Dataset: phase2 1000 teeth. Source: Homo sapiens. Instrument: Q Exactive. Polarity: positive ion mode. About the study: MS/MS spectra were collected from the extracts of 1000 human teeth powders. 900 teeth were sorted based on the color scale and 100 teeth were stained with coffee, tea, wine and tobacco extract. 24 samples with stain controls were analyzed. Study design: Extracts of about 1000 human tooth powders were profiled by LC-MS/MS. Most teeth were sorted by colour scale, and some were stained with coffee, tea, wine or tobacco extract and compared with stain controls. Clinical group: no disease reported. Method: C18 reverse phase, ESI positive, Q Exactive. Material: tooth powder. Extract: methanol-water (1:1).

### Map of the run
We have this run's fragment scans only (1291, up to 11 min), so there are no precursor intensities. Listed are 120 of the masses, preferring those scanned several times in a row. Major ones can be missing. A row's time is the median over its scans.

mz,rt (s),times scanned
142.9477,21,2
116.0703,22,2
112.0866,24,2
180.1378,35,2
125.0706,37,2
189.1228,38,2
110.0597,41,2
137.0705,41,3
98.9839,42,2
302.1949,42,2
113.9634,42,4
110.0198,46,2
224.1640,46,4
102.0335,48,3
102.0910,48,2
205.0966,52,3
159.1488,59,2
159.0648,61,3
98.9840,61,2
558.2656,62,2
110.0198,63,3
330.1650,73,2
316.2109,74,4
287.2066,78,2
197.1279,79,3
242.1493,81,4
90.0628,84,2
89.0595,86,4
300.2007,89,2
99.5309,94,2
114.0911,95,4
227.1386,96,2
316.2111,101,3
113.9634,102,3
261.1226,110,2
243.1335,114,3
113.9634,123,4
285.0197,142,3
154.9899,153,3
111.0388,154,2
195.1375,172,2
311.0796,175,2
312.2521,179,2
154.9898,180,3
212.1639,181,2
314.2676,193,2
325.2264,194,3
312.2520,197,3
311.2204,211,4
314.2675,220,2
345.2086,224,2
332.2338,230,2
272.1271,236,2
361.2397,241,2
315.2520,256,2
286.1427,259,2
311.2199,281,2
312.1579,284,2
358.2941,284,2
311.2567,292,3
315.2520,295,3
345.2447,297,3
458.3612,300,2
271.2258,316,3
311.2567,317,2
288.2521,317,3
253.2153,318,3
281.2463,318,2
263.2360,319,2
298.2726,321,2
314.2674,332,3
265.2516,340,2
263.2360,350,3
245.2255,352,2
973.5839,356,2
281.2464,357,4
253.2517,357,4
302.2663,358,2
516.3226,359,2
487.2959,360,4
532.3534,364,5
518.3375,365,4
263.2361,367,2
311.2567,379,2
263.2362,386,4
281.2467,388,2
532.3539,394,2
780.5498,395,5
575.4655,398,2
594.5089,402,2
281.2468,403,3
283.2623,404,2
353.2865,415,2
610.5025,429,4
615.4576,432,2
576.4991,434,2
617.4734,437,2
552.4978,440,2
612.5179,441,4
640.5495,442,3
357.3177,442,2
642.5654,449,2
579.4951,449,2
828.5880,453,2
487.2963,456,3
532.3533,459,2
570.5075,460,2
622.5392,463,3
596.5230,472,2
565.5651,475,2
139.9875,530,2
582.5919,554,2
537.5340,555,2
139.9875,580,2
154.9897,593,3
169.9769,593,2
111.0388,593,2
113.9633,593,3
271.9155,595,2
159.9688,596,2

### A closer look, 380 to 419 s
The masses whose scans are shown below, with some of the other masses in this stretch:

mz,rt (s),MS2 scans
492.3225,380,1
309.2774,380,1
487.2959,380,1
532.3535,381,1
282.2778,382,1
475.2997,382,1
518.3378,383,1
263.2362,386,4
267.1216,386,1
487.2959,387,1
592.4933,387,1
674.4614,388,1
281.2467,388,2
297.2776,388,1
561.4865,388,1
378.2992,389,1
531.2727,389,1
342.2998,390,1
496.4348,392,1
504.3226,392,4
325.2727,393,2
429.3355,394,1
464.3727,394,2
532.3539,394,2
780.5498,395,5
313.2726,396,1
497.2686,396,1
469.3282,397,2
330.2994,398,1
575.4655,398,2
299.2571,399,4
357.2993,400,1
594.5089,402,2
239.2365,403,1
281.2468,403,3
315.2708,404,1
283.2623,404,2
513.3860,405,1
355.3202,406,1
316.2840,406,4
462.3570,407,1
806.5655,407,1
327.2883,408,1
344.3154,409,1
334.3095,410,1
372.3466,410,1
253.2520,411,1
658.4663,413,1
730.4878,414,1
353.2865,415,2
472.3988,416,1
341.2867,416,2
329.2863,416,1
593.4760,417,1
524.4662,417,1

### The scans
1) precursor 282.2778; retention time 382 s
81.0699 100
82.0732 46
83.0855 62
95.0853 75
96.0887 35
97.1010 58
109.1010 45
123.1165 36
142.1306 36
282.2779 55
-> The ion is C18H36NO+. Estimated probability 0.98.
Assigned peaks:
81.0699 = C6H9+
83.0855 = C6H11+
95.0853 = C7H11+
97.1010 = C7H13+
109.1010 = C8H13+
282.2779 = C18H36NO+ (precursor)

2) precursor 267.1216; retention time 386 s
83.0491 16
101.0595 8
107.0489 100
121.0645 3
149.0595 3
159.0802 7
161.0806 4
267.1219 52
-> The ion is C14H19O5+. Estimated probability 0.99.
Assigned peaks:
83.0491 = C5H7O+
101.0595 = C5H9O2+
107.0489 = C7H7O+
159.0802 = C11H11O+
161.0806 = C7H13O4+
267.1219 = C14H19O5+ (precursor)

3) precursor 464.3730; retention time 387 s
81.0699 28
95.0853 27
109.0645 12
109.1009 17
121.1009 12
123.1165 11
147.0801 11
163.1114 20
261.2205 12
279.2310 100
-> Likely formula C28H46O4 ([M+NH4]+, ion C28H50NO4+). Estimated probability 0.94.
Assigned peaks:
81.0699 = C6H9+
95.0853 = C7H11+
109.0645 = C7H9O+
109.1009 = C8H13+
147.0801 = C10H11O+
163.1114 = C11H15O+
261.2205 = C18H29O+
279.2310 = C18H31O2+

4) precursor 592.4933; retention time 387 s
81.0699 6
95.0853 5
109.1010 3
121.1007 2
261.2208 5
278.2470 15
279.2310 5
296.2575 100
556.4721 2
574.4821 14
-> Neutral losses: H2O to 574.4821. Formula candidates: C36H66NO5+ 0.88. If right, neutral C36H65NO5, [M+H]+. Assuming C36H66NO5+: fragment formulas: 574.4821 C36H64NO4+, 296.2575 C18H34NO2+, 279.2310 C18H31O2+, 278.2470 C18H32NO+, 261.2208 C18H29O+, 95.0853 C7H11+, 81.0699 C6H9+. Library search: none.

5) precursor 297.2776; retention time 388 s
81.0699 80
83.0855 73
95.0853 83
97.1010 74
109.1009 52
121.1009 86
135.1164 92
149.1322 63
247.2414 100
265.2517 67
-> Likely formula C19H36O2 ([M+H]+, ion C19H37O2+). Estimated probability 0.84. Class: Fatty Acyls.
Assigned peaks:
81.0699 = C6H9+
83.0855 = C6H11+
95.0853 = C7H11+
97.1010 = C7H13+
109.1009 = C8H13+
135.1164 = C10H15+
149.1322 = C11H17+
247.2414 = C18H31+
265.2517 = C18H33O+ (CH4O lost)

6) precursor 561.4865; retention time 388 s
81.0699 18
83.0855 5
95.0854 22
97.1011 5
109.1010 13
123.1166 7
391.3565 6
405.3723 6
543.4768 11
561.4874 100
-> The ion is C36H65O4+. Estimated probability 1.00. Class: Fatty Acyls.
Assigned peaks:
81.0699 = C6H9+
83.0855 = C6H11+
95.0854 = C7H11+
97.1011 = C7H13+
109.1010 = C8H13+
391.3565 = C26H47O2+
405.3723 = C27H49O2+
543.4768 = C36H63O3+ (H2O lost)
561.4874 = C36H65O4+ (precursor)

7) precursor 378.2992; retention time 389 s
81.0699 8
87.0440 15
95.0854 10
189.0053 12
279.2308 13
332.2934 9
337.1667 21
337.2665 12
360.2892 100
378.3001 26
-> The ion is C23H40NO3+. Estimated probability 0.98.
Assigned peaks:
81.0699 = C6H9+
87.0440 = C4H7O2+
95.0854 = C7H11+
279.2308 = C18H31O2+ (C5H9NO lost)
332.2934 = C22H38NO+ (CH2O2 lost)
360.2892 = C23H38NO2+ (H2O lost)
378.3001 = C23H40NO3+ (precursor)

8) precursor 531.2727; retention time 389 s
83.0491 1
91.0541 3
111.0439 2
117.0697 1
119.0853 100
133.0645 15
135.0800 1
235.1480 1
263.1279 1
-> Tentative composition C34H35N4O2+. This ion alone may not settle the call. Estimated probability 0.62.
Assigned peaks:
119.0853 = C9H11+
133.0645 = C9H9O+

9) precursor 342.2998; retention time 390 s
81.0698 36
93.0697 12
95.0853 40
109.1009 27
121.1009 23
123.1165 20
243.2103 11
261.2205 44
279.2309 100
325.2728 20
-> A weak lead: FA 18:2;O ethyl ester, C20H36O3, [M+NH4]+. Estimated probability 0.68.
Assigned peaks:
81.0698 = C6H9+
93.0697 = C7H9+
95.0853 = C7H11+
109.1009 = C8H13+
243.2103 = C18H27+
261.2205 = C18H29O+
279.2309 = C18H31O2+
325.2728 = C20H37O3+ (NH3 lost)

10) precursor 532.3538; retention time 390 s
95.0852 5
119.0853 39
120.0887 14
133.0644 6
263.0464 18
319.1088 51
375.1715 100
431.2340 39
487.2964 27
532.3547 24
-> Neutral losses: C2H7N to 487.2964. Fragments with one fitting formula: 119.0853 C9H11+, 95.0852 C7H11+. Formula: undetermined. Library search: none.

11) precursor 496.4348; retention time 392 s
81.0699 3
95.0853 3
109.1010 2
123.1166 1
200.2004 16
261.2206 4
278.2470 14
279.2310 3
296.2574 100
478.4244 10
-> A weak lead: Cer 30:2;O3, C30H57NO4, [M+H]+. Estimated probability 0.58.
Assigned peaks:
200.2004 = C12H26NO+
278.2470 = C18H32NO+
296.2574 = C18H34NO2+
478.4244 = C30H56NO3+ (H2O lost)

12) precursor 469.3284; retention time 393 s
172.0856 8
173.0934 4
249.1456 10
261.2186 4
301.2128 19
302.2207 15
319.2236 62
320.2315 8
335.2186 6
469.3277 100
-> Comes out with scan 3, and the two masses fit one molecule, C28H46O4, as [M+NH4]+ there and [M+Na]+ here. From this scan alone: Tentative composition C30H45O4+. A better scan would help confirm this.

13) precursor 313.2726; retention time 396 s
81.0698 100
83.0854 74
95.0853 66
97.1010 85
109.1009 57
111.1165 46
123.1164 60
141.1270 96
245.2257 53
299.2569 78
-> The ion is C19H37O3+. Estimated probability 0.99. Class: Fatty Acyls.
Assigned peaks:
81.0698 = C6H9+
83.0854 = C6H11+
95.0853 = C7H11+
97.1010 = C7H13+
109.1009 = C8H13+
111.1165 = C8H15+
141.1270 = C9H17O+
245.2257 = C18H29+
299.2569 = C18H35O3+ (CH2 lost)

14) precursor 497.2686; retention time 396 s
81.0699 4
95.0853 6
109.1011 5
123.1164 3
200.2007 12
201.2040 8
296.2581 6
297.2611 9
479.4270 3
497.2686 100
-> Fragments with one fitting formula: 109.1011 C8H13+, 95.0853 C7H11+, 81.0699 C6H9+. Formula: undetermined. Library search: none.

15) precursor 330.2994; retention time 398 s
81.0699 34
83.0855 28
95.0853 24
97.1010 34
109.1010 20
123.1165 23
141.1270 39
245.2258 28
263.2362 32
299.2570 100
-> The ion is C19H40NO3+. Estimated probability 1.00.
Assigned peaks:
81.0699 = C6H9+
83.0855 = C6H11+
95.0853 = C7H11+
97.1010 = C7H13+
109.1010 = C8H13+
141.1270 = C9H17O+
245.2258 = C18H29+
263.2362 = C18H31O+
299.2570 = C18H35O3+ (CH5N lost)

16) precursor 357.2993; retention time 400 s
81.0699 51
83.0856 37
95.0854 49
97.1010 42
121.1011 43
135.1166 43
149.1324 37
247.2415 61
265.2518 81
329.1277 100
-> Likely formula C21H40O4 ([M+H]+, ion C21H41O4+). Estimated probability 0.91.
Assigned peaks:
81.0699 = C6H9+
83.0856 = C6H11+
95.0854 = C7H11+
97.1010 = C7H13+
135.1166 = C10H15+
149.1324 = C11H17+
247.2415 = C18H31+
265.2518 = C18H33O+ (C3H8O3 lost)

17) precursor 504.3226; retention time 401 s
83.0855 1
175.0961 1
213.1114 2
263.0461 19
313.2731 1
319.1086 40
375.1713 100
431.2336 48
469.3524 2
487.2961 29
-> Tentatively CC(C)(C)c1cc2c(c(C(C)(C)C)c1)OP(=O)(O)Oc1c(cc(C(C)(C)C)cc1C(C)(C)C)C2 (C29H43O4P, [M+NH4]+). Estimated probability 0.63.
Possible structures for C29H43O4P [M+NH4]+ (probability):
CC(C)(C)c1cc2c(c(C(C)(C)C)c1)OP(=O)(O)Oc1c(cc(C(C)(C)C)cc1C(C)(C)C)C2 63%
other 37%
Assigned peaks:
263.0461 = C13H12O4P+
319.1086 = C17H20O4P+
375.1713 = C21H28O4P+
431.2336 = C25H36O4P+ (C4H11N lost)
487.2961 = C29H44O4P+ (NH3 lost)

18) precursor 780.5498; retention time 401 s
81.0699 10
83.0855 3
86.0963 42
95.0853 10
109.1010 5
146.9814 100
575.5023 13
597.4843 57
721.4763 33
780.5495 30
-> Likely formula C42H80NO8P ([M+Na]+, ion C42H80NNaO8P+). Estimated probability 0.99. Class: Glycerophospholipids.
Assigned peaks:
81.0699 = C6H9+
86.0963 = C5H12N+
95.0853 = C7H11+
109.1010 = C8H13+
146.9814 = C2H5NaO4P+
575.5023 = C37H67O4+
721.4763 = C39H71NaO8P+ (C3H9N lost)
780.5495 = C42H80NNaO8P+ (precursor)

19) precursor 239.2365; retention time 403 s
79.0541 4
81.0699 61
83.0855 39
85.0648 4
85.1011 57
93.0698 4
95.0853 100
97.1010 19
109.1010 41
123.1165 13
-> The ion is C16H31O+. Estimated probability 1.00. Class: Fatty Acyls.
Assigned peaks:
79.0541 = C6H7+
81.0699 = C6H9+
83.0855 = C6H11+
85.1011 = C6H13+
95.0853 = C7H11+
97.1010 = C7H13+
109.1010 = C8H13+

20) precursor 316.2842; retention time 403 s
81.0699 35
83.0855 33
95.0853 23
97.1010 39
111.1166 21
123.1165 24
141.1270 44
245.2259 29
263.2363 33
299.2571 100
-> Likely formula C18H34O3 ([M+NH4]+, ion C18H38NO3+). Estimated probability 0.97. Class: Fatty Acyls.
Possible structures for C18H34O3 [M+NH4]+ (probability):
FA 18:1+1O, CCCCCCCCC1OC1CCCCCCCC(=O)O 29%
10-Oxooctadecanoic acid, CCCCCCCCC(=O)CCCCCCCCC(=O)O 25%
9-Oxooctadecanoic acid, CCCCCCCCCC(=O)CCCCCCCC(=O)O 4%
other 42%
Assigned peaks:
81.0699 = C6H9+
83.0855 = C6H11+
95.0853 = C7H11+
97.1010 = C7H13+
111.1166 = C8H15+
141.1270 = C9H17O+
245.2259 = C18H29+
263.2363 = C18H31O+ (2 H2O + NH3 lost)
299.2571 = C18H35O3+ (NH3 lost)

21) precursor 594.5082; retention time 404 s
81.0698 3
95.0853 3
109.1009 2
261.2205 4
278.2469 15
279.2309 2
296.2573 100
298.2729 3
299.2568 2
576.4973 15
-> A weak lead: Cer 36:3;O4, C36H67NO5, [M+H]+. Estimated probability 0.62.
Assigned peaks:
278.2469 = C18H32NO+
296.2573 = C18H34NO2+
576.4973 = C36H66NO4+ (H2O lost)

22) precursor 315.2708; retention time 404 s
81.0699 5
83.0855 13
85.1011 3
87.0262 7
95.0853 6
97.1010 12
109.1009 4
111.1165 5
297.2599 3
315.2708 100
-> Likely formula C19H38OS ([M+H]+, ion C19H39OS+). Estimated probability 0.77.
Assigned peaks:
81.0699 = C6H9+
83.0855 = C6H11+
85.1011 = C6H13+
87.0262 = C4H7S+
95.0853 = C7H11+
97.1010 = C7H13+
109.1009 = C8H13+
111.1165 = C8H15+
297.2599 = C19H37S+ (H2O lost)
315.2708 = C19H39OS+ (precursor)

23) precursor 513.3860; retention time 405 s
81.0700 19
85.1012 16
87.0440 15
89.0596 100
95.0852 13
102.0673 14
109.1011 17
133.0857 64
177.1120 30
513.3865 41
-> Fragments with one fitting formula: 133.0857 C6H13O3+, 109.1011 C8H13+, 95.0852 C7H11+, 89.0596 C4H9O2+, 87.0440 C4H7O2+, 85.1012 C6H13+, 81.0700 C6H9+. Formula candidates: C28H53N2O6+ 0.10. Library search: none.

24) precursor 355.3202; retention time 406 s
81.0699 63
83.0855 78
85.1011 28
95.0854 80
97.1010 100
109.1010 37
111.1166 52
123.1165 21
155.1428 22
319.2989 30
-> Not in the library, but it fragments like Lactobacillic acid (CCCCCCC1CC1CCCCCCCCCC(=O)O) offset by +58.0419 = +C3H6O. So [M+H]+ of C22H42O3. Treat the relationship as a lead only.
Assigned peaks:
81.0699 = C6H9+
83.0855 = C6H11+
85.1011 = C6H13+
95.0854 = C7H11+
97.1010 = C7H13+
109.1010 = C8H13+
111.1166 = C8H15+
155.1428 = C10H19O+
319.2989 = C22H39O+ (2 H2O lost)

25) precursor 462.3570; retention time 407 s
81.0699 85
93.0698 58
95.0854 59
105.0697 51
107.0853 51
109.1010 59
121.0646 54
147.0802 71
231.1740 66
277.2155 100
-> Formula candidates: C28H48NO4+ 0.82. If right, neutral C28H47NO4, [M+H]+. Assuming C28H48NO4+: peaks explained: 277.2155 C18H29O2+, 231.1740 C16H23O+, 147.0802 C10H11O+, 121.0646 C8H9O+, 109.1010 C8H13+, 107.0853 C8H11+, 105.0697 C8H9+, 95.0854 C7H11+, 93.0698 C7H9+, 81.0699 C6H9+. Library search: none.

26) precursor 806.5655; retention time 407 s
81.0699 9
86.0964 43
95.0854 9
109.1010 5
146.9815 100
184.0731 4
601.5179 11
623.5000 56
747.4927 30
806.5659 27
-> Likely formula C44H82NO8P ([M+Na]+, ion C44H82NNaO8P+). Estimated probability 0.83.
Assigned peaks:
81.0699 = C6H9+
86.0964 = C5H12N+
95.0854 = C7H11+
109.1010 = C8H13+
146.9815 = C2H5NaO4P+
601.5179 = C39H69O4+
747.4927 = C41H73NaO8P+ (C3H9N lost)
806.5659 = C44H82NNaO8P+ (precursor)

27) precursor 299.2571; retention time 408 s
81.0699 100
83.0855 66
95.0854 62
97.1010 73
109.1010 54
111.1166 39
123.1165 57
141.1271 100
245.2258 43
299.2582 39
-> The ion is C18H35O3+. Estimated probability 1.00.
Assigned peaks:
81.0699 = C6H9+
83.0855 = C6H11+
95.0854 = C7H11+
97.1010 = C7H13+
109.1010 = C8H13+
111.1166 = C8H15+
141.1271 = C9H17O+
245.2258 = C18H29+ (3 H2O lost)
299.2582 = C18H35O3+ (precursor)

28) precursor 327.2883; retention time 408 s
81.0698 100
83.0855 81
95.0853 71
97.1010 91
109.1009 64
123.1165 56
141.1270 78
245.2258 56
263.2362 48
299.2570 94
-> The ion is C20H39O3+. Estimated probability 1.00. Class: Fatty Acyls.
Assigned peaks:
81.0698 = C6H9+
83.0855 = C6H11+
95.0853 = C7H11+
97.1010 = C7H13+
109.1009 = C8H13+
141.1270 = C9H17O+
245.2258 = C18H29+
263.2362 = C18H31O+
299.2570 = C18H35O3+ (C2H4 lost)

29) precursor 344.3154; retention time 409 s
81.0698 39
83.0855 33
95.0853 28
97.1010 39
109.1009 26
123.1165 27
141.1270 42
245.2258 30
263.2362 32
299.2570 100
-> Likely formula C20H38O3 ([M+NH4]+, ion C20H42NO3+). Estimated probability 0.94.
Assigned peaks:
81.0698 = C6H9+
83.0855 = C6H11+
95.0853 = C7H11+
97.1010 = C7H13+
109.1009 = C8H13+
141.1270 = C9H17O+
245.2258 = C18H29+
263.2362 = C18H31O+
299.2570 = C18H35O3+ (C2H7N lost)

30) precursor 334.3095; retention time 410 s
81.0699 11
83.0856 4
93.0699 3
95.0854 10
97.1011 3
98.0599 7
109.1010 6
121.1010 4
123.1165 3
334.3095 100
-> The ion is C22H40NO+. Estimated probability 1.00.
Assigned peaks:
81.0699 = C6H9+
83.0856 = C6H11+
93.0699 = C7H9+
95.0854 = C7H11+
97.1011 = C7H13+
98.0599 = C5H8NO+
109.1010 = C8H13+
334.3095 = C22H40NO+ (precursor)

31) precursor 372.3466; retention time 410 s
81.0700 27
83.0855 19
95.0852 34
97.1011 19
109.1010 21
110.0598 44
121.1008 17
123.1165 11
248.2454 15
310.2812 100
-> Elutes with scan 24, and the two masses fit one molecule, C22H42O3, as [M+H]+ there and [M+NH4]+ here. That would make the ion C22H46NO3+.
Assigned peaks:
81.0700 = C6H9+
83.0855 = C6H11+
95.0852 = C7H11+
97.1011 = C7H13+
109.1010 = C8H13+

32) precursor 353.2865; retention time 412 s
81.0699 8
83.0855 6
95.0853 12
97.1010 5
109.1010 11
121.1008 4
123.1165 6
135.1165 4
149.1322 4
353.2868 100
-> Fragments with one fitting formula: 149.1322 C11H17+, 135.1165 C10H15+, 109.1010 C8H13+, 97.1010 C7H13+, 95.0853 C7H11+, 83.0855 C6H11+, 81.0699 C6H9+. Formula candidates: C22H41OS+ 0.15. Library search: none.

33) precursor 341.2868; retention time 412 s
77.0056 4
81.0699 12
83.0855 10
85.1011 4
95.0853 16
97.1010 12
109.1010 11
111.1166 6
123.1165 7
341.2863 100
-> Fragments with one fitting formula: 111.1166 C8H15+, 109.1010 C8H13+, 97.1010 C7H13+, 95.0853 C7H11+, 85.1011 C6H13+, 83.0855 C6H11+, 81.0699 C6H9+. Formula candidates: C21H41OS+ 0.20. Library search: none.

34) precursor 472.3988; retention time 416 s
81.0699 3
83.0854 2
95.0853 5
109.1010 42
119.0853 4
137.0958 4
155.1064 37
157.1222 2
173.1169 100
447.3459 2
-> Tentative composition C27H54NO5+. This ion alone may not settle the call. Estimated probability 0.55.
Assigned peaks:
95.0853 = C7H11+
109.1010 = C8H13+
119.0853 = C9H11+
137.0958 = C9H13O+
155.1064 = C9H15O2+
173.1169 = C9H17O3+

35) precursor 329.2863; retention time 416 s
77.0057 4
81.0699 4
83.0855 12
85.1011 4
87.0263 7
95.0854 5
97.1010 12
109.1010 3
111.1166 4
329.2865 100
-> Likely formula C20H40OS ([M+H]+, ion C20H41OS+). Estimated probability 0.75.
Assigned peaks:
77.0057 = C2H5OS+
81.0699 = C6H9+
83.0855 = C6H11+
85.1011 = C6H13+
87.0263 = C4H7S+
95.0854 = C7H11+
97.1010 = C7H13+
109.1010 = C8H13+
111.1166 = C8H15+
329.2865 = C20H41OS+ (precursor)

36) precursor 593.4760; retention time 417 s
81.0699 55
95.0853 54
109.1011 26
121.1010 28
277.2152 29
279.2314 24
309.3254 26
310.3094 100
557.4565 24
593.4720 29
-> Tentative composition C36H65O6+. Estimated probability 0.50.
Assigned peaks:
81.0699 = C6H9+
95.0853 = C7H11+
109.1011 = C8H13+
277.2152 = C18H29O2+
279.2314 = C18H31O2+
557.4565 = C36H61O4+ (2 H2O lost)
593.4720 = C36H65O6+ (precursor)

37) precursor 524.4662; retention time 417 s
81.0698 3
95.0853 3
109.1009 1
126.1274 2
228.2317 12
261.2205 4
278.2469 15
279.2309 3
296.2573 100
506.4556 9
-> The ion is C32H62NO4+. Estimated probability 0.94.
Assigned peaks:
228.2317 = C14H30NO+
278.2469 = C18H32NO+
296.2573 = C18H34NO2+
506.4556 = C32H60NO3+ (H2O lost)

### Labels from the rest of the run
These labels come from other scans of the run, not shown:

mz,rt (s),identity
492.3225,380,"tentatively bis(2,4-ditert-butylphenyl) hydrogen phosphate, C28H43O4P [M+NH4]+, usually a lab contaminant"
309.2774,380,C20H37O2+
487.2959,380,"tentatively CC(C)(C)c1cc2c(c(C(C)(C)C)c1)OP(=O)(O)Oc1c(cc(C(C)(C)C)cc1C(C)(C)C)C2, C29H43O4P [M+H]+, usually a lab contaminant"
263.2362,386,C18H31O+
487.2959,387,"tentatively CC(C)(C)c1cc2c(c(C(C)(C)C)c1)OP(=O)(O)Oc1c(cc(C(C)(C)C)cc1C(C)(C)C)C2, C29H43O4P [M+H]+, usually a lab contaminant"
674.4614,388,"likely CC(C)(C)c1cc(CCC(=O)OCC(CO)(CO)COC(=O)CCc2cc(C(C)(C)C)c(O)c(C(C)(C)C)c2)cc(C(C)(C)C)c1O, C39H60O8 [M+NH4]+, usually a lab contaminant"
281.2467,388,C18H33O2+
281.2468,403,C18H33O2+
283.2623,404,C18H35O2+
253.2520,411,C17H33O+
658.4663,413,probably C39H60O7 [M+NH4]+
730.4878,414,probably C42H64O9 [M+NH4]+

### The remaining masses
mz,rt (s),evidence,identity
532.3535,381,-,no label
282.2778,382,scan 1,C18H36NO+
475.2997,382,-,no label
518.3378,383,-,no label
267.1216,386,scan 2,C14H19O5+
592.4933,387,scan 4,no label
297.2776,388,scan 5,probably C19H36O2 [M+H]+
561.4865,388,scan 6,C36H65O4+
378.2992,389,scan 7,C23H40NO3+
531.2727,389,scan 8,tentatively C34H35N4O2+
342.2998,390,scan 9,"tentatively FA 18:2;O ethyl ester, C20H36O3 [M+NH4]+"
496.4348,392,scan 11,"tentatively Cer 30:2;O3, C30H57NO4 [M+H]+"
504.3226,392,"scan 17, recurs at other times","tentatively CC(C)(C)c1cc2c(c(C(C)(C)C)c1)OP(=O)(O)Oc1c(cc(C(C)(C)C)cc1C(C)(C)C)C2, C29H43O4P [M+NH4]+, usually a lab contaminant (perhaps background, or a peak's tail)"
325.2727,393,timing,probably [M+H]+ of the molecule that gives 342.2998 (tentatively FA 18:2;O ethyl ester)
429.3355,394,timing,probably [M+H-H2O]+ of the molecule that gives 464.3727 (C28H46O4)
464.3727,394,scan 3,probably C28H46O4 [M+NH4]+
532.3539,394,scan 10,no label
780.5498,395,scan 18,probably C42H80NO8P [M+Na]+
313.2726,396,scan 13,C19H37O3+
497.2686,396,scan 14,no label
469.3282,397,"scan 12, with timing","tentatively C30H45O4+, though it may just be [M+Na]+ of the molecule that gives 464.3727 (C28H46O4)"
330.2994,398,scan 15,C19H40NO3+
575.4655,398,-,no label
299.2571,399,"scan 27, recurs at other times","C18H35O3+ (perhaps background, or a peak's tail)"
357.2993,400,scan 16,probably C21H40O4 [M+H]+
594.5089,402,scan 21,"tentatively Cer 36:3;O4, C36H67NO5 [M+H]+"
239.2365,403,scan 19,C16H31O+
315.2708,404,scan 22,probably C19H38OS [M+H]+
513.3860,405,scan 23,no label
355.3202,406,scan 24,probably C22H42O3 [M+H]+
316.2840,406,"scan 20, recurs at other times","probably C18H34O3 [M+NH4]+ (perhaps background, or a peak's tail)"
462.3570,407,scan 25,no label
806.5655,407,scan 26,probably C44H82NO8P [M+Na]+
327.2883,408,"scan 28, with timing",probably [M+H]+ of the molecule that gives 344.3154 (C20H38O3)
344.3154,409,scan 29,probably C20H38O3 [M+NH4]+
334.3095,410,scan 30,C22H40NO+
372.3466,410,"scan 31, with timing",probably [M+NH4]+ of the molecule that gives 355.3202 (C22H42O3)
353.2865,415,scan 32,no label
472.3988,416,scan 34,tentatively C27H54NO5+
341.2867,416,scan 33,no label
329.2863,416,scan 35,probably C20H40OS [M+H]+
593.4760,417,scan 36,tentatively C36H65O6+
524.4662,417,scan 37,C32H62NO4+

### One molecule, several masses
- At 390 s, 2 masses probably come from one molecule, tentatively FA 18:2;O ethyl ester (C20H36O3): 342.2998 [M+NH4]+ and 325.2727 [M+H]+.
- At 394 s, 2 masses probably come from one molecule, C28H46O4: 464.3727 [M+NH4]+ and 429.3355 [M+H-H2O]+.
- At 406 s, 2 masses probably come from one molecule, C22H42O3: 355.3202 [M+H]+ and 372.3466 [M+NH4]+.
- At 409 s, 2 masses probably come from one molecule, C20H38O3: 344.3154 [M+NH4]+ and 327.2883 [M+H]+.